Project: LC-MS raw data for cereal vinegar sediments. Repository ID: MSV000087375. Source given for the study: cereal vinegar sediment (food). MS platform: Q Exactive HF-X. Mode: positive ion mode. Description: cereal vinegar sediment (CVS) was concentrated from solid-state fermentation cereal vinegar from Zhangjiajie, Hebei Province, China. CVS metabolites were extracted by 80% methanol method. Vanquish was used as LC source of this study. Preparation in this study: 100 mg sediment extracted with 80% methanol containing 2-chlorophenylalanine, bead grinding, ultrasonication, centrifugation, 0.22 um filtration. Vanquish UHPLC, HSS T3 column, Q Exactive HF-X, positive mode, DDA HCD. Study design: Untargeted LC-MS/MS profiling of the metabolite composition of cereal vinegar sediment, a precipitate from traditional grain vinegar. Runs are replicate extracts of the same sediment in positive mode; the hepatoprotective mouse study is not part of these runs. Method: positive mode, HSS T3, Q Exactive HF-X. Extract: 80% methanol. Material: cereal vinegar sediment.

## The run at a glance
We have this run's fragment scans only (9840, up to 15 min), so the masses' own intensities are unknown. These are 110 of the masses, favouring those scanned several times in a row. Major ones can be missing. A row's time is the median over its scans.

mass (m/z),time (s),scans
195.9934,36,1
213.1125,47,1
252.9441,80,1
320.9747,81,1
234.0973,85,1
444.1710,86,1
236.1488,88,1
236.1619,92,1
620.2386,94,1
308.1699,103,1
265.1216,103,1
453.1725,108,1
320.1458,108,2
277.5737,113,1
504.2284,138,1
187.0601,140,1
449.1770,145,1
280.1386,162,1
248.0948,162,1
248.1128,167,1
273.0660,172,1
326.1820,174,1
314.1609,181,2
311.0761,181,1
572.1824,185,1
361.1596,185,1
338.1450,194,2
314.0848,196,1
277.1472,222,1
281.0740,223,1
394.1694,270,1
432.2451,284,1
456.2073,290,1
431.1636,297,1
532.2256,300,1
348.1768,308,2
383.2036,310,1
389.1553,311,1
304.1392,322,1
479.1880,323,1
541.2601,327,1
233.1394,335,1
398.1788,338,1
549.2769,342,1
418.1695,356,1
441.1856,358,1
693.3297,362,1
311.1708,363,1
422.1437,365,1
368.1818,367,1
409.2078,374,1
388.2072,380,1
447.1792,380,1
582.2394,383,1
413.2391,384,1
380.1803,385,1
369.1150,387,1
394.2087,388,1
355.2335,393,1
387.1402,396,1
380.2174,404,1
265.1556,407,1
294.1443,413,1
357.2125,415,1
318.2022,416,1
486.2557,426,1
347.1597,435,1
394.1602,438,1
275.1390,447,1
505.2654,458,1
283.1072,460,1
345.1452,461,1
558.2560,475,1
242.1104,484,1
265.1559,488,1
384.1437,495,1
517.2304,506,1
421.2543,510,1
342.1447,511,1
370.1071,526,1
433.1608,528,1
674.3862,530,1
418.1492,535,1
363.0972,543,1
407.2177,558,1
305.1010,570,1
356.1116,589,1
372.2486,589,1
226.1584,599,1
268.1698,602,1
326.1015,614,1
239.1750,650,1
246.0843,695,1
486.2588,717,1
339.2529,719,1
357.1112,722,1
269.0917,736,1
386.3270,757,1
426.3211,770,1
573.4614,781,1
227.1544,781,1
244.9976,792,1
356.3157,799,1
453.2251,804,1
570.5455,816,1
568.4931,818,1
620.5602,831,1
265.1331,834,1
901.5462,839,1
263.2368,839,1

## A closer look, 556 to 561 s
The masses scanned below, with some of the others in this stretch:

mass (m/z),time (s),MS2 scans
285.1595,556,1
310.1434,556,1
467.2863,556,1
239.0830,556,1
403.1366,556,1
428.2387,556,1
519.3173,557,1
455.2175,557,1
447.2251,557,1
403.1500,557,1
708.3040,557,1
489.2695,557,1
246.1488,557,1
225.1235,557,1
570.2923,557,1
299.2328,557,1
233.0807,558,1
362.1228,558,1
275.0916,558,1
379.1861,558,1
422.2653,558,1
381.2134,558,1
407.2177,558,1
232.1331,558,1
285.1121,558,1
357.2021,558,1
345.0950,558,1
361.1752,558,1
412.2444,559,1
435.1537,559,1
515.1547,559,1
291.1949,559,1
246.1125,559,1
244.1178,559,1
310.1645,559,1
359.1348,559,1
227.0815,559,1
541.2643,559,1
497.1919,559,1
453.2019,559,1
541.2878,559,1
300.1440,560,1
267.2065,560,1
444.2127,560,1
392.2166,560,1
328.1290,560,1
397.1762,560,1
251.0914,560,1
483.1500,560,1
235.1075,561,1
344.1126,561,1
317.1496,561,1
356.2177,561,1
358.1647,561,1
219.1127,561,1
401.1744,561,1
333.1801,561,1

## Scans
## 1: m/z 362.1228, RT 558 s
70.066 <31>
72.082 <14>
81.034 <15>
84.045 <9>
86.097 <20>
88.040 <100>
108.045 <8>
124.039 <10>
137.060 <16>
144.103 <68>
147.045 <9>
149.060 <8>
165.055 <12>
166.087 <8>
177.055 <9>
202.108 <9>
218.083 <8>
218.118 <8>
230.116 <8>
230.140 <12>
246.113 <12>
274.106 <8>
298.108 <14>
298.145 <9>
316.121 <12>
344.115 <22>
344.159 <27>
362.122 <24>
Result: Neutral losses: H2O to 344.115, CH2O2 + H2O to 298.108. Fragments with one fitting formula: 144.103 C7H14NO2+, 124.039 C6H6NO2+, 108.045 C6H6NO+, 88.040 C3H6NO2+, 86.097 C5H12N+, 84.045 C4H6NO+, 81.034 C5H5O+, 72.082 C4H10N+. Formula: undetermined. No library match.

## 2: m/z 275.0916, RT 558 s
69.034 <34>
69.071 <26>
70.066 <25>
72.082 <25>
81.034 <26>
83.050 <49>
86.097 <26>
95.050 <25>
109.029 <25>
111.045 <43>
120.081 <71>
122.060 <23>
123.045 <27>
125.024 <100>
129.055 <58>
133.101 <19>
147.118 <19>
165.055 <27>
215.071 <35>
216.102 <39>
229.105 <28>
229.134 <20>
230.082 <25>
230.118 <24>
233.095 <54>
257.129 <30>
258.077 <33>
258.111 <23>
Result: Neutral losses: C2H4O2 to 215.071. Fragments with one fitting formula: 147.118 C11H15+, 129.055 C6H9O3+, 125.024 C6H5O3+, 123.045 C7H7O2+, 122.060 C7H8NO+, 120.081 C8H10N+, 109.029 C6H5O2+, 95.050 C6H7O+, 86.097 C5H12N+, 83.050 C5H7O+, 81.034 C5H5O+, 72.082 C4H10N+, 70.066 C4H8N+, 69.071 C5H9+, 69.034 C4H5O+. Formula: undetermined. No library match.

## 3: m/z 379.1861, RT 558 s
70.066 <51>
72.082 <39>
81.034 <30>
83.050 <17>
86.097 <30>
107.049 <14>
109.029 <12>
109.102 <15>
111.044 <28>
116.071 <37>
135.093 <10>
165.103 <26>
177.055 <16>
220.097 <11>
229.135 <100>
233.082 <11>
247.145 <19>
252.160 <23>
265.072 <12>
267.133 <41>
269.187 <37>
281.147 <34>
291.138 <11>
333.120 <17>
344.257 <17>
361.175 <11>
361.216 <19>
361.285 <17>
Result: Neutral losses: C5H8O4 to 247.145. Fragments with one fitting formula: 165.103 C9H13N2O+, 135.093 C8H11N2+, 116.071 C5H10NO2+, 111.044 C6H7O2+, 109.102 C8H13+, 109.029 C6H5O2+, 107.049 C7H7O+, 86.097 C5H12N+, 83.050 C5H7O+, 81.034 C5H5O+, 70.066 C4H8N+. Formula: undetermined. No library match.

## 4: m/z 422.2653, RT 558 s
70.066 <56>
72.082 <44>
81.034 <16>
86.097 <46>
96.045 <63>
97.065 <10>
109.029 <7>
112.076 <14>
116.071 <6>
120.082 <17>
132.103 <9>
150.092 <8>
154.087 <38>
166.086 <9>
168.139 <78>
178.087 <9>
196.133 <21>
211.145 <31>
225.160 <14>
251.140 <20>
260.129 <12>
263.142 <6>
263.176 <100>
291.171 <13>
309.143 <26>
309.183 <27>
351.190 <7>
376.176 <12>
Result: Best ion formula, uncertain: C22H36N3O5+. (p = 0.64).
Assigned peaks: 70.066 C4H8N+ | 72.082 C4H10N+ | 81.034 C5H5O+ | 86.097 C5H12N+ | 96.045 C5H6NO+ | 97.065 C6H9O+ | 109.029 C6H5O2+ | 112.076 C6H10NO+ | 116.071 C5H10NO2+ | 120.082 C8H10N+ | 132.103 C6H14NO2+ | 150.092 C9H12NO+ | 154.087 C8H12NO2+ | 166.086 C9H12NO2+ | 168.139 C10H18NO+ | 178.087 C10H12NO2+ | 196.133 C11H18NO2+ | 211.145 C11H19N2O2+ | 225.160 C12H21N2O2+ | 251.140 C13H19N2O3+ | 260.129 C15H18NO3+ | 263.176 C15H23N2O2+ | 291.171 C16H23N2O3+ | 309.183 C16H25N2O4+

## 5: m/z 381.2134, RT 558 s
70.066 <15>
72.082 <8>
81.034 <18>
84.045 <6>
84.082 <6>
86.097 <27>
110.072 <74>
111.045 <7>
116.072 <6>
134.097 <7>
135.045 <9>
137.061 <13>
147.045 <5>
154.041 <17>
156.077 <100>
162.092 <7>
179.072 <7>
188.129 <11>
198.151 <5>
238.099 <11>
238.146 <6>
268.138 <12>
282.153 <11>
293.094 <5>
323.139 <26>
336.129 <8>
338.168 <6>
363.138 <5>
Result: Fragments with one fitting formula: 156.077 C6H10N3O2+, 137.061 C8H9O2+, 134.097 C9H12N+, 116.072 C5H10NO2+, 111.045 C6H7O2+, 110.072 C5H8N3+, 86.097 C5H12N+, 84.082 C5H10N+, 84.045 C4H6NO+, 81.034 C5H5O+. Formula candidates: C18H29N4O5+ 0.16. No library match.

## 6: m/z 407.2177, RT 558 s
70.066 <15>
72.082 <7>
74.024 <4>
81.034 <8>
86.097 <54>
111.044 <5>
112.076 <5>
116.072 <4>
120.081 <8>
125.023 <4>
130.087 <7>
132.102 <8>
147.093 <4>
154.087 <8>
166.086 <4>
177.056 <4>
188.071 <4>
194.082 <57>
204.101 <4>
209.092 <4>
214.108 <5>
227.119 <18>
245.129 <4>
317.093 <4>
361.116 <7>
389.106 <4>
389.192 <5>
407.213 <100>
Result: Formula candidates: C21H31N2O6+ 0.58. If C21H31N2O6+: peaks explained: 245.129 C14H17N2O2+, 227.119 C14H15N2O+, 214.108 C10H16NO4+, 194.082 C10H12NO3+, 188.071 C11H10NO2+, 177.056 C10H9O3+, 154.087 C8H12NO2+, 147.093 C9H11N2+, 132.102 C6H14NO2+, 130.087 C6H12NO2+, 120.081 C8H10N+, 116.072 C5H10NO2+, 112.076 C6H10NO+, 111.044 C6H7O2+, 86.097 C5H12N+, 81.034 C5H5O+, 74.024 C2H4NO2+, 72.082 C4H10N+, 70.066 C4H8N+. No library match.

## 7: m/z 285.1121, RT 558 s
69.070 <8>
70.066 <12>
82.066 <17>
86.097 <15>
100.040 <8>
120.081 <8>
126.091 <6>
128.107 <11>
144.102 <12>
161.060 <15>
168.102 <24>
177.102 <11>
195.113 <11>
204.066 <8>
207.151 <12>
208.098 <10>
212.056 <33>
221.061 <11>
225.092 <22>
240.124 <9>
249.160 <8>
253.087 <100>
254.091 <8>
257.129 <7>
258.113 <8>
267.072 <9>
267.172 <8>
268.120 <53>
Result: Neutral losses: CH4O to 253.087, C2H4O2 to 225.092. Fragments with one fitting formula: 144.102 C7H14NO2+, 128.107 C7H14NO+, 120.081 C8H10N+, 100.040 C4H6NO2+, 86.097 C5H12N+, 82.066 C5H8N+, 70.066 C4H8N+, 69.070 C5H9+. Formula: undetermined. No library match.

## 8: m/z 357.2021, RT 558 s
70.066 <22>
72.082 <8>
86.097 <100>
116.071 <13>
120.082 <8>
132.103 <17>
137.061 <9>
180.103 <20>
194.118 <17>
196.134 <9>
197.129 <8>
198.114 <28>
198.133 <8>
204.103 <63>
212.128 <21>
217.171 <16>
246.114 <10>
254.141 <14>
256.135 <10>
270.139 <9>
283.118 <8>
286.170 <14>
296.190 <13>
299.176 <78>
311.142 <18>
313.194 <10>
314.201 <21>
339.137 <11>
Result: Best ion formula, uncertain: C17H29N2O6+. Another ion of the same compound would help confirm this. (p = 0.79).
Assigned peaks: 70.066 C4H8N+ | 72.082 C4H10N+ | 86.097 C5H12N+ | 116.071 C5H10NO2+ | 120.082 C8H10N+ | 132.103 C6H14NO2+ | 137.061 C8H9O2+ | 180.103 C10H14NO2+ | 194.118 C11H16NO2+ | 196.134 C11H18NO2+ | 197.129 C10H17N2O2+ | 198.114 C10H16NO3+ | 217.171 C14H21N2+ | 246.114 C14H16NO3+ | 254.141 C13H20NO4+ | 256.135 C16H18NO2+ | 283.118 C14H19O6+ (loss of C3H10N2)

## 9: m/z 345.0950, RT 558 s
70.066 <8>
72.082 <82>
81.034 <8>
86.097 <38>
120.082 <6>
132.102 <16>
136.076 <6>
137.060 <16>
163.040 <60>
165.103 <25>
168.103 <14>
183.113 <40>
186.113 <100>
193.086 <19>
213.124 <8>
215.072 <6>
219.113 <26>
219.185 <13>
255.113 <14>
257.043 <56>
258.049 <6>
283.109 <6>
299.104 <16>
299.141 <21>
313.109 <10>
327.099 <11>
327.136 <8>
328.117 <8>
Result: Fragments with one fitting formula: 168.103 C9H14NO2+, 136.076 C8H10NO+, 132.102 C6H14NO2+, 120.082 C8H10N+, 86.097 C5H12N+, 81.034 C5H5O+, 72.082 C4H10N+, 70.066 C4H8N+. Formula: undetermined. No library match.

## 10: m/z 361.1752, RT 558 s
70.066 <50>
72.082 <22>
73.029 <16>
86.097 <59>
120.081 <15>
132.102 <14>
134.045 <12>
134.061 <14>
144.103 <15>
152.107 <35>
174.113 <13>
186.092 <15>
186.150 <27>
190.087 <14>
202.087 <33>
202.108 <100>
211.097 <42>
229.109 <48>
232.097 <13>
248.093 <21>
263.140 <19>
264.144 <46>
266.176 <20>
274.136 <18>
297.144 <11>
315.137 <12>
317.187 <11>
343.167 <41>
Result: Neutral losses: H2O to 343.167, CO2 to 317.187. Fragments with one fitting formula: 152.107 C9H14NO+, 144.103 C7H14NO2+, 132.102 C6H14NO2+, 120.081 C8H10N+, 86.097 C5H12N+, 73.029 C3H5O2+, 72.082 C4H10N+. Formula: undetermined. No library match.

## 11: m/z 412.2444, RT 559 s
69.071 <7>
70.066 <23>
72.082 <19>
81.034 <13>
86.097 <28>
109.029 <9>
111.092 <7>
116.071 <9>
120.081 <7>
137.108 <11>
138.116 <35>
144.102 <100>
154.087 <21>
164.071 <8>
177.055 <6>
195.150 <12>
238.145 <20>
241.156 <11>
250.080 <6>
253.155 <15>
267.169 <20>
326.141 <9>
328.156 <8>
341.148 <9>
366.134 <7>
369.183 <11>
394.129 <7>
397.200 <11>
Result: [M+H]+ of C20H33N3O6; a weak lead is CCCNC(=O)C1OC1C(=O)NC(C(=O)N1CCCC1C(=O)OCC)C(C)CC or something close to it. (p = 0.51).
Chance of each structure for C20H33N3O6 [M+H]+: CCCNC(=O)C1OC1C(=O)NC(C(=O)N1CCCC1C(=O)OCC)C(C)CC, p=11% | none of these, p=89%
Assigned peaks: 69.071 C5H9+ | 70.066 C4H8N+ | 72.082 C4H10N+ | 81.034 C5H5O+ | 86.097 C5H12N+ | 109.029 C6H5O2+ | 111.092 C6H11N2+ | 116.071 C5H10NO2+ | 120.081 C8H10N+ | 137.108 C8H13N2+ | 144.102 C7H14NO2+ | 154.087 C8H12NO2+ | 164.071 C9H10NO2+ | 177.055 C10H9O3+ | 195.150 C11H19N2O+ | 238.145 C13H20NO3+ | 241.156 C12H21N2O3+ | 253.155 C13H21N2O3+

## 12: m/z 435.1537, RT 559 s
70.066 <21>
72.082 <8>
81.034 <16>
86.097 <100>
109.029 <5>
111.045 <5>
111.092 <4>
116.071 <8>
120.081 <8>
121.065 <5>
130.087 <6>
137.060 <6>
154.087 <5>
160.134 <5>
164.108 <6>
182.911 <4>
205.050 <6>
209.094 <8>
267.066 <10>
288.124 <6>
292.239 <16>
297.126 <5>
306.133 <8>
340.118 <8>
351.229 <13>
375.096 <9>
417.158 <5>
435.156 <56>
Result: Fragments with one fitting formula: 164.108 C10H14NO+, 154.087 C8H12NO2+, 130.087 C6H12NO2+, 120.081 C8H10N+, 116.071 C5H10NO2+, 86.097 C5H12N+, 81.034 C5H5O+, 72.082 C4H10N+. Formula: undetermined. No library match.

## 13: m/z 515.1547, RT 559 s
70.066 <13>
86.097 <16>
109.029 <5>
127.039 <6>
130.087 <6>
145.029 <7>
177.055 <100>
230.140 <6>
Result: Fragments with one fitting formula: 130.087 C6H12NO2+, 127.039 C6H7O3+, 109.029 C6H5O2+, 86.097 C5H12N+, 70.066 C4H8N+. Formula: undetermined. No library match.

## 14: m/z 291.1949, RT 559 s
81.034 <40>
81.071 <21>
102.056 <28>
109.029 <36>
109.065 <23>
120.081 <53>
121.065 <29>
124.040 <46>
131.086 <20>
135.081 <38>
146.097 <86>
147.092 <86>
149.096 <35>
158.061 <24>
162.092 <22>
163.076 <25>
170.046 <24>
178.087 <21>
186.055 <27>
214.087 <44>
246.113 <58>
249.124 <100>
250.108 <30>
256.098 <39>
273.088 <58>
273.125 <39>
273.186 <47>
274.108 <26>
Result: Neutral losses: H2O to 273.186. Fragments with one fitting formula: 149.096 C10H13O+, 135.081 C9H11O+, 131.086 C10H11+, 121.065 C8H9O+, 109.065 C7H9O+, 109.029 C6H5O2+, 81.071 C6H9+, 81.034 C5H5O+. Formula: undetermined. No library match.

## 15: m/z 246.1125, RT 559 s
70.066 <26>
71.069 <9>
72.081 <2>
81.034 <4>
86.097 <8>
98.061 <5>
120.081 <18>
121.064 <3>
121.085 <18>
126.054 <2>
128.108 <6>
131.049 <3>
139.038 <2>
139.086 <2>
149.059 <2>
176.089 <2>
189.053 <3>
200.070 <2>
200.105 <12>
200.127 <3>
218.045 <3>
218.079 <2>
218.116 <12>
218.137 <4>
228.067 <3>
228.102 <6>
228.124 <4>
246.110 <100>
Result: Fragments with one fitting formula: 128.108 C7H14NO+, 120.081 C8H10N+, 98.061 C5H8NO+, 86.097 C5H12N+, 81.034 C5H5O+, 72.081 C4H10N+, 70.066 C4H8N+. Formula: undetermined. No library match.

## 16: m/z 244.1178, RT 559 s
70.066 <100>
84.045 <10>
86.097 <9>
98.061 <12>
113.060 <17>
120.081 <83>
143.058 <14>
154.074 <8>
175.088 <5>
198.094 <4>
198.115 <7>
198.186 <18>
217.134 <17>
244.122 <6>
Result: C11H18NO5+; most likely C11H17NO5 as [M+H]+. No structure assigned. (p = 0.86). Class: Carboxylic acids and derivatives.
Assigned peaks: 70.066 C4H8N+ | 84.045 C4H6NO+ | 86.097 C5H12N+ | 98.061 C5H8NO+ | 113.060 C6H9O2+ | 120.081 C8H10N+ | 244.122 precursor

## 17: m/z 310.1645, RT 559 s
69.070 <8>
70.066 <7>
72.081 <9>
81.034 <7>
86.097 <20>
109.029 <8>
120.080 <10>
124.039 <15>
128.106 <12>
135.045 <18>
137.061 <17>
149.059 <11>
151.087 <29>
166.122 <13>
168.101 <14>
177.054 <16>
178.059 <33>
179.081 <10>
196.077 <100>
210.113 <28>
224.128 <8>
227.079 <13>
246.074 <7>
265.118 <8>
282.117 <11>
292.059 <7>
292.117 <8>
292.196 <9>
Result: Best ion formula, uncertain: C16H24NO5+. Another ion of the same compound would help confirm this. (p = 0.75).
Assigned peaks: 69.070 C5H9+ | 70.066 C4H8N+ | 72.081 C4H10N+ | 81.034 C5H5O+ | 86.097 C5H12N+ | 109.029 C6H5O2+ | 135.045 C8H7O2+ | 137.061 C8H9O2+ | 149.059 C9H9O2+ | 196.077 C13H10NO+ | 210.113 C11H16NO3+

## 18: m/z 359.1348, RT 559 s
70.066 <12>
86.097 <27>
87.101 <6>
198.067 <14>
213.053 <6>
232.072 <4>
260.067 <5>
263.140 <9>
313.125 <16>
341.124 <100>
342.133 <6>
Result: Best ion formula, uncertain: C17H19N4O5+.

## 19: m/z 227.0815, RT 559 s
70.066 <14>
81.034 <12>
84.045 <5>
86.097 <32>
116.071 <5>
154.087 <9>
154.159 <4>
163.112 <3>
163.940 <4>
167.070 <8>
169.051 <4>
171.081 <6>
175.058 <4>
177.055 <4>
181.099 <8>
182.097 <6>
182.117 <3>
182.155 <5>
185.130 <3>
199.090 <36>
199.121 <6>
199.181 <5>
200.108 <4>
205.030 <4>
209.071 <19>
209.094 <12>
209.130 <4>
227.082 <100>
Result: Best ion formula, uncertain: C13H11N2O2+. This scan alone may not settle the call.

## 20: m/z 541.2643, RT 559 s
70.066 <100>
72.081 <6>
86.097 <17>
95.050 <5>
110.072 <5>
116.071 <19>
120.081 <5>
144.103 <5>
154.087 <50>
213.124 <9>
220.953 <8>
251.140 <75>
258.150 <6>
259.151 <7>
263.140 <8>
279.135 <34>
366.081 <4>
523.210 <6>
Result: Best ion formula, uncertain: C28H37N4O7+. Another ion of the same compound would help confirm this. (p = 0.51).
Assigned peaks: 70.066 C4H8N+ | 72.081 C4H10N+ | 86.097 C5H12N+ | 95.050 C6H7O+ | 110.072 C5H8N3+ | 116.071 C5H10NO2+ | 120.081 C8H10N+ | 144.103 C7H14NO2+ | 154.087 C8H12NO2+ | 213.124 C10H17N2O3+ | 251.140 C13H19N2O3+ | 258.150 C16H20NO2+ | 263.140 C14H19N2O3+ | 279.135 C14H19N2O4+

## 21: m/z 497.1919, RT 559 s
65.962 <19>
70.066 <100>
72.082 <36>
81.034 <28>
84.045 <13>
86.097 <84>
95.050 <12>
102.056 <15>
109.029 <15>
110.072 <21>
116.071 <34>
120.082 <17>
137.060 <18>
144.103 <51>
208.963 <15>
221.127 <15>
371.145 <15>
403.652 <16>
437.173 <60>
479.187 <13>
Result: Neutral losses: C2H4O2 to 437.173. Fragments with one fitting formula: 144.103 C7H14NO2+, 120.082 C8H10N+, 116.071 C5H10NO2+, 110.072 C5H8N3+, 109.029 C6H5O2+, 102.056 C4H8NO2+, 95.050 C6H7O+, 86.097 C5H12N+, 84.045 C4H6NO+, 81.034 C5H5O+, 72.082 C4H10N+. Formula: undetermined. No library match.

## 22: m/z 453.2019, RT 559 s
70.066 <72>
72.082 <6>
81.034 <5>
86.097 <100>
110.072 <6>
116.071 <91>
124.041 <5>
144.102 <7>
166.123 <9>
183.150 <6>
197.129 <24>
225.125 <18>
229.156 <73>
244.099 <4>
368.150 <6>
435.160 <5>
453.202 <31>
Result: Fragments with one fitting formula: 166.123 C10H16NO+, 144.102 C7H14NO2+, 116.071 C5H10NO2+, 110.072 C5H8N3+, 86.097 C5H12N+, 81.034 C5H5O+, 72.082 C4H10N+, 70.066 C4H8N+. Formula: undetermined. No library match.

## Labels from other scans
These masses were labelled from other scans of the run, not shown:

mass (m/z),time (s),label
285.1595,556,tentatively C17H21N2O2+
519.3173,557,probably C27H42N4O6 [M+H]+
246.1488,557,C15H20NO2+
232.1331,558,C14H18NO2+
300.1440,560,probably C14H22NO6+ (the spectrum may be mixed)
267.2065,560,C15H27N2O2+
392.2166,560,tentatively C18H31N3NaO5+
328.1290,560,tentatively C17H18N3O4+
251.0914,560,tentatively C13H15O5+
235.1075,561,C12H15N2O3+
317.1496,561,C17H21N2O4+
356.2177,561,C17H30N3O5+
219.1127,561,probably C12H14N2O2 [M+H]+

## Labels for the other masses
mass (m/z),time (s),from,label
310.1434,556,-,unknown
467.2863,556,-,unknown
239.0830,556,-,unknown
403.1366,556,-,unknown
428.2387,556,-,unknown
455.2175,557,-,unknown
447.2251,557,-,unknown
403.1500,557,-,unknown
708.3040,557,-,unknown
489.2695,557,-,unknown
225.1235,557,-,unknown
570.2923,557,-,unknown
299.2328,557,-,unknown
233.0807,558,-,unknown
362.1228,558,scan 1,unknown
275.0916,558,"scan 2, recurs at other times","unknown (perhaps background, or a peak's tail)"
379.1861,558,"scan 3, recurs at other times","unknown (perhaps background, or a peak's tail)"
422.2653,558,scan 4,tentatively C22H36N3O5+
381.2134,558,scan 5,unknown
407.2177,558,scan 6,unknown
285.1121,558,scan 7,unknown
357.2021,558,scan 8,tentatively C17H29N2O6+
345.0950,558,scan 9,unknown
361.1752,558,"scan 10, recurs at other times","unknown (perhaps background, or a peak's tail)"
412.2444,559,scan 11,"tentatively CCCNC(=O)C1OC1C(=O)NC(C(=O)N1CCCC1C(=O)OCC)C(C)CC or an isomer, C20H33N3O6 [M+H]+"
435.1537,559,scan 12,unknown
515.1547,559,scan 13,unknown
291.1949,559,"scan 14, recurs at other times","unknown (perhaps background, or a peak's tail)"
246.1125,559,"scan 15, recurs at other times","unknown (perhaps background, or a peak's tail)"
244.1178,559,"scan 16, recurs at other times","probably C11H17NO5 [M+H]+ (perhaps background, or a peak's tail)"
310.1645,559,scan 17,tentatively C16H24NO5+
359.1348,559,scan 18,tentatively C17H19N4O5+
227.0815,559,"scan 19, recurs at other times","tentatively C13H11N2O2+ (perhaps background, or a peak's tail)"
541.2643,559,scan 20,tentatively C28H37N4O7+
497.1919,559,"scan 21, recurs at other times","unknown (perhaps background, or a peak's tail)"
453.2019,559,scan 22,unknown
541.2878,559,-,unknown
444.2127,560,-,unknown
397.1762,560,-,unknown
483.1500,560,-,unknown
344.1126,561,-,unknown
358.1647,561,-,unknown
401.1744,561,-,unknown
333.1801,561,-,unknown